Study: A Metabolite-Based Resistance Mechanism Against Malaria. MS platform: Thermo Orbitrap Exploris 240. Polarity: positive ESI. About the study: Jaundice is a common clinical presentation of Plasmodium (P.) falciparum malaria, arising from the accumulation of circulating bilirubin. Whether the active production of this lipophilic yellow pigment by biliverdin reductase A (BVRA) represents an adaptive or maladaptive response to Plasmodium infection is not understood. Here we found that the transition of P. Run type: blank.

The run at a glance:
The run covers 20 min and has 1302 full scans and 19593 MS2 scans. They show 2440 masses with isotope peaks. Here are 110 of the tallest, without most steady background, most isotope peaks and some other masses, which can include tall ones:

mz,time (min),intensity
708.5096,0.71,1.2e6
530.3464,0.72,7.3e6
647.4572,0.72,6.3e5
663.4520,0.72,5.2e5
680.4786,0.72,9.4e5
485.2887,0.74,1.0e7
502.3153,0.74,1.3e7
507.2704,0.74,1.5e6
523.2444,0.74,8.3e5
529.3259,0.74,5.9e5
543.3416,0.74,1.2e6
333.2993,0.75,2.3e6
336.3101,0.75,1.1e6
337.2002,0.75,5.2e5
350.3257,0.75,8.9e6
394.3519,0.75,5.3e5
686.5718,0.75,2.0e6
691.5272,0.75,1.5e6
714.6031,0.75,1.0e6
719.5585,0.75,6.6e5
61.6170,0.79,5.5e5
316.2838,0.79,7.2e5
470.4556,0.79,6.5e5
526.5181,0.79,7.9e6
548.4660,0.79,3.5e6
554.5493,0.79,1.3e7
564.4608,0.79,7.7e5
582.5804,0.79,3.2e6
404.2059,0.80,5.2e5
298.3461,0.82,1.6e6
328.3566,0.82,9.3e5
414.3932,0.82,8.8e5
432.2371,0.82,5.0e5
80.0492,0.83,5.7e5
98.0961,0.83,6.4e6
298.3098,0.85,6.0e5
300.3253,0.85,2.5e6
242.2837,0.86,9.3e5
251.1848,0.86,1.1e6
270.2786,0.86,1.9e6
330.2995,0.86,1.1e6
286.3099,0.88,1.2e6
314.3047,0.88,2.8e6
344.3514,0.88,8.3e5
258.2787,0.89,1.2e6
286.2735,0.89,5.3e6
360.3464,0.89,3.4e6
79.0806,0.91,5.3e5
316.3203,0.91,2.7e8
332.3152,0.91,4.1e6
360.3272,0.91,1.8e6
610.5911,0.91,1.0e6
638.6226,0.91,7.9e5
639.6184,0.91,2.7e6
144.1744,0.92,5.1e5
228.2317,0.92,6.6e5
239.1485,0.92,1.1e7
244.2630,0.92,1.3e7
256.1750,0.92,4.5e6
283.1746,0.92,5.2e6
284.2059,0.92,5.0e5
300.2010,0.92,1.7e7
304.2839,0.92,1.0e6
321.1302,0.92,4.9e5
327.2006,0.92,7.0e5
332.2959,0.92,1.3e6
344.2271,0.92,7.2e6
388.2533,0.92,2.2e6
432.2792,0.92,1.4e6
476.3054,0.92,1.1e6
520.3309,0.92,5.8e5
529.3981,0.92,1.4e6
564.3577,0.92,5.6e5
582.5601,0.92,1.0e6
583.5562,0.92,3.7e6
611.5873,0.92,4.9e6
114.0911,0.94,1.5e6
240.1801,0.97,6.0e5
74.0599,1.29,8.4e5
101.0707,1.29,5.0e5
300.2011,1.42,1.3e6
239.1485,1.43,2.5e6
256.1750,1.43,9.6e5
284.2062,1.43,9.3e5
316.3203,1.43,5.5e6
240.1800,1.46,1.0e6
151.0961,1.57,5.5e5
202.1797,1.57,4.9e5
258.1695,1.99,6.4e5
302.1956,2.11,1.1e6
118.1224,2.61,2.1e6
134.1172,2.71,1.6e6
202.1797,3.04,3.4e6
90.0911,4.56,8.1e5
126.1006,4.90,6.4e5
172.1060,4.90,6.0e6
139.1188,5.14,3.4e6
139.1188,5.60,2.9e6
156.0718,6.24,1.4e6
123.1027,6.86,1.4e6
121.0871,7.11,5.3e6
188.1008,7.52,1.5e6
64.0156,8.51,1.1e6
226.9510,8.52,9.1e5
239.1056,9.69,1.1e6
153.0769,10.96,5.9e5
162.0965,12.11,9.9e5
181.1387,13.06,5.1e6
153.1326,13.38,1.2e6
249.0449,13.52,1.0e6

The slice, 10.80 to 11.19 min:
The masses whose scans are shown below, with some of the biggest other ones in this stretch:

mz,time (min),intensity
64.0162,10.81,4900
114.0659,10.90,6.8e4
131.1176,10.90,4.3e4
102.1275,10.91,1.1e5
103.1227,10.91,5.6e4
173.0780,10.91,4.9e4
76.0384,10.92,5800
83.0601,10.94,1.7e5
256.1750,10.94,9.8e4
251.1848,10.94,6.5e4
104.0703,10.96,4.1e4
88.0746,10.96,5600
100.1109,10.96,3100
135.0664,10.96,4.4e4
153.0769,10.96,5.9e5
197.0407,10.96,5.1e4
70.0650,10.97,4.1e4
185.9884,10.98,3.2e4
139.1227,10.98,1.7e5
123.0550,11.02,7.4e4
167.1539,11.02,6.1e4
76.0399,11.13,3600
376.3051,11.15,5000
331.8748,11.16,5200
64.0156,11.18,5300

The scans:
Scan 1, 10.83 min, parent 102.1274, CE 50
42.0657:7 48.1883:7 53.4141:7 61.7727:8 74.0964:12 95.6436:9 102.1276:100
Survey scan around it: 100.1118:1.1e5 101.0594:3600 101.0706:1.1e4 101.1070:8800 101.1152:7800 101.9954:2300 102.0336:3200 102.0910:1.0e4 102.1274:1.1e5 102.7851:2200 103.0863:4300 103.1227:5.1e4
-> Ion formula C6H16N+; adduct and structure open. A better scan would help confirm this.

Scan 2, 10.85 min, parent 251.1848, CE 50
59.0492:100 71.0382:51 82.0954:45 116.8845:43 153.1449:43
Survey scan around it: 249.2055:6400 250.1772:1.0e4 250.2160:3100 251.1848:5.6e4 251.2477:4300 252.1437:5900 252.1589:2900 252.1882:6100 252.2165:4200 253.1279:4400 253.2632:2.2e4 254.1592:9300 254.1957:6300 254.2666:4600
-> Best ion formula, uncertain: C12H27O5+. A better scan would help confirm this. Some main peaks are unassigned, so the spectrum may be mixed.

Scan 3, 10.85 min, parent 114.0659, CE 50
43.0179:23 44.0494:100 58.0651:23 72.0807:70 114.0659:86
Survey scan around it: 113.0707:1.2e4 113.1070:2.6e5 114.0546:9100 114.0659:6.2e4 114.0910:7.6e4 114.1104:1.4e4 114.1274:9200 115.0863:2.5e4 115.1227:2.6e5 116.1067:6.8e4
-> C4H8N3O+; most likely C4H7N3O as [M+H]+. No structure assigned. The spectrum may be mixed.
Fragment ions: 114.0659 C4H8N3O+ precursor; 58.0651 C3H8N+ (CN2O lost); 44.0494 C2H6N+ (C2H2N2O lost); 43.0179 C2H3O+ (C2H5N3 lost)
Chance of each structure for C4H7N3O [M+H]+: Creatinine, CN1CC(=O)NC1=N: 26%; something else: 74%

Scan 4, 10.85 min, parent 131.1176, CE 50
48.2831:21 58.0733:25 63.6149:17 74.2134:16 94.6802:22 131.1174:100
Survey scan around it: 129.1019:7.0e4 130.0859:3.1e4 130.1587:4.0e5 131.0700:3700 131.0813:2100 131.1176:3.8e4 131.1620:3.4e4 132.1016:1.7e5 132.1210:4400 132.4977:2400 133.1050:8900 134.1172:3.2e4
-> Ion formula C6H15N2O+; adduct and structure open. A better scan would help confirm this. The spectrum may be mixed.

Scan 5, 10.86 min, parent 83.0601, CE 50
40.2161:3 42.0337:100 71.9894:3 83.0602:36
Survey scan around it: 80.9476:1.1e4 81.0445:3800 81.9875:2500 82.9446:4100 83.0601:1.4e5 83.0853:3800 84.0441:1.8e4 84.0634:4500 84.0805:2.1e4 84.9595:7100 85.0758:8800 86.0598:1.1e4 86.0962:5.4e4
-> Ion formula C4H7N2+; adduct and structure open. A better scan would help confirm this.
Fragment ions: 83.0602 C4H7N2+ precursor; 42.0337 C2H4N+ (C2H3N lost)

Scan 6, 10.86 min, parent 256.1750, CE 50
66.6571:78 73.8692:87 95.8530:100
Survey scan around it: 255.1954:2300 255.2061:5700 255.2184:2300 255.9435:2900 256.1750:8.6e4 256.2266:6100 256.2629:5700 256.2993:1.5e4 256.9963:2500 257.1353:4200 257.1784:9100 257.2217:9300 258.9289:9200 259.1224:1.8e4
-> Best ion formula, uncertain: C10H26NO6+. This ion alone may not settle the call. Some main peaks are unassigned, so the spectrum may be mixed.

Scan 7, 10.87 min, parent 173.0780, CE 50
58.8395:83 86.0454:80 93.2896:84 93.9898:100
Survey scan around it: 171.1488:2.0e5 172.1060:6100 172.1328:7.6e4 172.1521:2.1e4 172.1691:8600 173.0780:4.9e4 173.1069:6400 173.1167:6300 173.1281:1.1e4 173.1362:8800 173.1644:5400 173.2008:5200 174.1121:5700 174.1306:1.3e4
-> Ion formula C6H14NaO4+; adduct and structure open. This ion alone may not settle the call. Some main peaks are unassigned, so the spectrum may be mixed.

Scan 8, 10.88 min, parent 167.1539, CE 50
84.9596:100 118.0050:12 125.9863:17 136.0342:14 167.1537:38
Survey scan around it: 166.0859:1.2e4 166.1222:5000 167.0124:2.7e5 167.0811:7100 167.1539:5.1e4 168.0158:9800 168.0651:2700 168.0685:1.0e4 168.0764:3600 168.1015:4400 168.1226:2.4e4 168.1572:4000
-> Likely inorganic or metal-containing ion. A better scan would help confirm this. The spectrum may be mixed.

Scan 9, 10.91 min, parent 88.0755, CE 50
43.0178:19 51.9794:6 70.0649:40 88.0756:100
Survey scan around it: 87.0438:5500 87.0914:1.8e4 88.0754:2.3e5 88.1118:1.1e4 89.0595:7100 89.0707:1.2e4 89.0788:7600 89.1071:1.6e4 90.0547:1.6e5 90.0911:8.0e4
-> C4H10NO+; most likely C4H9NO as [M+H]+. No structure assigned.
Fragment ions: 88.0756 C4H10NO+ precursor; 70.0649 C4H8N+ (H2O lost); 43.0178 C2H3O+ (C2H7N lost)
Chance of each structure for C4H9NO [M+H]+: 3-aminobut-3-en-2-ol, C=C(N)C(C)O: 7%; 2-(1-Aziridinyl)ethanol, OCCN1CC1: 6%; (1-methylaziridin-2-yl)methanol, CN1CC1CO: 4%; something else: 83%

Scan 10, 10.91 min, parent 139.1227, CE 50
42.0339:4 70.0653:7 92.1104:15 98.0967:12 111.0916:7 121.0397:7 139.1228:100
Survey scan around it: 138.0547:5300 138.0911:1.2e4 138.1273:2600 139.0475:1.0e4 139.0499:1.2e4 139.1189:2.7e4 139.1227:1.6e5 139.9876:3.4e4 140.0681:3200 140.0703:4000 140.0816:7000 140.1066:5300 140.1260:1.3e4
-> Ion formula C8H15N2+; adduct and structure open.
Fragment ions: 139.1228 C8H15N2+ precursor; 111.0916 C6H11N2+ (C2H4 lost); 98.0967 C6H12N+ (C2H3N lost); 70.0653 C4H8N+ (C4H7N lost); 42.0339 C2H4N+ (C6H11N lost)

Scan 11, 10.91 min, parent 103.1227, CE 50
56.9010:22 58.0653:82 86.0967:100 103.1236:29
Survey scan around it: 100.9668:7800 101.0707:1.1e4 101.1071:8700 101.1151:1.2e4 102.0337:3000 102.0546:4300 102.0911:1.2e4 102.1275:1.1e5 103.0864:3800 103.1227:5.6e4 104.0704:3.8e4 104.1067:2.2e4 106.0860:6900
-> C5H15N2+; most likely C5H14N2 as [M+H]+. No structure assigned. Likely class: Organonitrogen compounds.
Fragment ions: 103.1236 C5H15N2+ precursor; 86.0967 C5H12N+ (NH3 lost); 58.0653 C3H8N+ (C2H7N lost)
Chance of each structure for C5H14N2 [M+H]+: Dimethylaminopropylamine, CN(C)CCCN: 25%; N-Isopropylethylenediamine, CC(C)NCCN: 11%; 2-methylbutane-1,1-diamine, CCC(C)C(N)N: 10%; something else: 54%

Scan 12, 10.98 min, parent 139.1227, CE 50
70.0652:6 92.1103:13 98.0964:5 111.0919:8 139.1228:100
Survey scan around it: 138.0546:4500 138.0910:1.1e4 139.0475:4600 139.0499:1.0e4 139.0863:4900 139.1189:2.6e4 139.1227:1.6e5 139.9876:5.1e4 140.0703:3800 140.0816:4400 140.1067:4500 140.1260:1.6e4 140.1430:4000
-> Ion formula C8H15N2+; adduct and structure open.
Fragment ions: 139.1228 C8H15N2+ precursor; 111.0919 C6H11N2+ (C2H4 lost); 98.0964 C6H12N+ (C2H3N lost); 70.0652 C4H8N+ (C4H7N lost)

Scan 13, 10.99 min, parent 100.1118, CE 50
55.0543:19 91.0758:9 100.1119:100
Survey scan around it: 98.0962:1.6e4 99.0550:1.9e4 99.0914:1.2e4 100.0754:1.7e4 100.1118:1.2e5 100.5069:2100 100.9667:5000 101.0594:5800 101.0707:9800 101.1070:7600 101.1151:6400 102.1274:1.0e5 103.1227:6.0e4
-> Ion formula C6H14N+; adduct and structure open. A better scan would help confirm this.
Fragment ions: 100.1119 C6H14N+ precursor; 55.0543 C4H7+ (C2H7N lost)

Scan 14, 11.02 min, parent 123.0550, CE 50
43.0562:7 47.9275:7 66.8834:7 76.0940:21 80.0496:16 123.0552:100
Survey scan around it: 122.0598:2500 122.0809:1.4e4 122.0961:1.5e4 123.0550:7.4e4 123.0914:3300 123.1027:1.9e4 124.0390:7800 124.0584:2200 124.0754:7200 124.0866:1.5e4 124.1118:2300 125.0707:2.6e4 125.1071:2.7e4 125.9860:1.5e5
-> Ion formula C6H7N2O+; adduct and structure open. A better scan would help confirm this.

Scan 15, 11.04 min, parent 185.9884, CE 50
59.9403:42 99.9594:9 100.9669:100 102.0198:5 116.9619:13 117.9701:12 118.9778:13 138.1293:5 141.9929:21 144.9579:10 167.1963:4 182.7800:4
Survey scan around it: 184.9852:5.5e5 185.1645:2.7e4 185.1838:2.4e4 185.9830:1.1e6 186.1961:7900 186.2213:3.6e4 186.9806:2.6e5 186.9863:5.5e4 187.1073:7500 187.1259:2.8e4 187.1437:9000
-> Likely inorganic or metal-containing ion. The spectrum may be mixed.

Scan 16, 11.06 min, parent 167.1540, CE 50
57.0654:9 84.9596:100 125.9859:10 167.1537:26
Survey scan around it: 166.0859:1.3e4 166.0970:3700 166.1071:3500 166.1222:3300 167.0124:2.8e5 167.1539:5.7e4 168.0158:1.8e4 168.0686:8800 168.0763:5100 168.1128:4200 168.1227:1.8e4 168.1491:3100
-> Likely inorganic or metal-containing ion. A better scan would help confirm this. The spectrum may be mixed.

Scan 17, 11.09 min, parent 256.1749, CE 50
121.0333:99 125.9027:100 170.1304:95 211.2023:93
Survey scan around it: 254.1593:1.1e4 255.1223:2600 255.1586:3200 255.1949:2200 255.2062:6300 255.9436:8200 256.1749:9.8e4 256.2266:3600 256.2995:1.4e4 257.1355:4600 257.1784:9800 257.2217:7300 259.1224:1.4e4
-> Ion formula C10H26NO6+; adduct and structure open. This ion alone may not settle the call. Some main peaks are unassigned, so the spectrum may be mixed.

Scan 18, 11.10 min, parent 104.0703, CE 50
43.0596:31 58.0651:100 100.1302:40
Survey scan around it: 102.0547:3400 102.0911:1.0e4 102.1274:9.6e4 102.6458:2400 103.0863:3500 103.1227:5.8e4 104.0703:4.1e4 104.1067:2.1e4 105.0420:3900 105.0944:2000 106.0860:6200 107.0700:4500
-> C4H10NO2+; most likely C4H9NO2 as [M+H]+. No structure assigned.
Fragment ions: 58.0651 C3H8N+ (CH2O2 lost)
Chance of each structure for C4H9NO2 [M+H]+: Dimethylglycine, CN(C)CC(=O)O: 26%; N-Ethylglycine, CCNCC(=O)O: 5%; something else: 69%

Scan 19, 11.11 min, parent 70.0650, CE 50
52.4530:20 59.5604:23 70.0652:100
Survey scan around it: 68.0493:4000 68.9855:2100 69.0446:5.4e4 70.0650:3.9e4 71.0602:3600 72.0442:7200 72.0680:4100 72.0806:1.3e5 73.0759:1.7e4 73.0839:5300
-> Ion formula C4H8N+; adduct and structure open. May be an in-source fragment.

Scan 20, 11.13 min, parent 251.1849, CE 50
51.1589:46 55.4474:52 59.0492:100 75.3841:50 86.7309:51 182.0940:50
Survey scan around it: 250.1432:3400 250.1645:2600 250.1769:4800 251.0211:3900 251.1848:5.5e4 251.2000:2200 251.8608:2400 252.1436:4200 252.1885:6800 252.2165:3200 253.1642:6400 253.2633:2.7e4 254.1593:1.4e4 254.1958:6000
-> Ion formula C12H27O5+; adduct and structure open. A better scan would help confirm this. Some main peaks are unassigned, so the spectrum may be mixed.

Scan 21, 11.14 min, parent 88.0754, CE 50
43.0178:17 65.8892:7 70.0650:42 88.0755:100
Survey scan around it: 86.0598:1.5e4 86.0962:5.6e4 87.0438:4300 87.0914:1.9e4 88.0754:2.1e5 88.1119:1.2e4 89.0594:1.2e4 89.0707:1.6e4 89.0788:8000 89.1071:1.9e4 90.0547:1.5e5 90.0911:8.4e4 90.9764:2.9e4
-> C4H10NO+; most likely C4H9NO as [M+H]+. No structure assigned.
Fragment ions: 88.0755 C4H10NO+ precursor; 70.0650 C4H8N+ (H2O lost); 43.0178 C2H3O+ (C2H7N lost)

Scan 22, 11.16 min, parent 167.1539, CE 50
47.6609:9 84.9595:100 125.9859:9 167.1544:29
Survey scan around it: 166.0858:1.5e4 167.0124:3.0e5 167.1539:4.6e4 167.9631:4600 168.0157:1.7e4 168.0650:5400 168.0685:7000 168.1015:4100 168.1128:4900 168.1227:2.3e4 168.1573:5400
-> Likely inorganic or metal-containing ion. A better scan would help confirm this. The spectrum may be mixed.

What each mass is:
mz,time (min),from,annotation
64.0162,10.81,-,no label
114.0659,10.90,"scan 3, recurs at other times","probably C4H7N3O [M+H]+ (the spectrum may be mixed) (perhaps background, or a peak's tail)"
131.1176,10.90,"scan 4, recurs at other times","probably C6H15N2O+ (the spectrum may be mixed) (perhaps background, or a peak's tail)"
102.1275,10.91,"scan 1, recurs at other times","probably C6H16N+ (perhaps background, or a peak's tail)"
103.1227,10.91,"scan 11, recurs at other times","probably C5H14N2 [M+H]+ (perhaps background, or a peak's tail)"
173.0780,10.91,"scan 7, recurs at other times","probably C6H14NaO4+ (the spectrum may be mixed) (perhaps background, or a peak's tail)"
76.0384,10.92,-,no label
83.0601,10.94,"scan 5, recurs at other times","probably C4H7N2+ (perhaps background, or a peak's tail)"
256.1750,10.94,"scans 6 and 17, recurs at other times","tentatively C10H26NO6+ (the spectrum may be mixed) (perhaps background, or a peak's tail)"
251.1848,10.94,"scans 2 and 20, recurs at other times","tentatively C12H27O5+ (the spectrum may be mixed) (perhaps background, or a peak's tail)"
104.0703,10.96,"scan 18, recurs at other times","probably C4H9NO2 [M+H]+ (perhaps background, or a peak's tail)"
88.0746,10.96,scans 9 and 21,probably C4H9NO [M+H]+
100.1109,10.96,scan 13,probably C6H14N+
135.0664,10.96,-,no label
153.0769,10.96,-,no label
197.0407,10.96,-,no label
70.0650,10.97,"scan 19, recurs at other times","probably C4H8N+ (perhaps background, or a peak's tail)"
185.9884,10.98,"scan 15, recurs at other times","probably an inorganic or metal-containing ion (perhaps background, or a peak's tail)"
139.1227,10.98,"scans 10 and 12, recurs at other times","C8H15N2+ (perhaps background, or a peak's tail)"
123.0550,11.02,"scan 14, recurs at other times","probably C6H7N2O+ (perhaps background, or a peak's tail)"
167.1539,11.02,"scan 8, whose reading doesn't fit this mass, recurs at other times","no label (perhaps background, or a peak's tail)"
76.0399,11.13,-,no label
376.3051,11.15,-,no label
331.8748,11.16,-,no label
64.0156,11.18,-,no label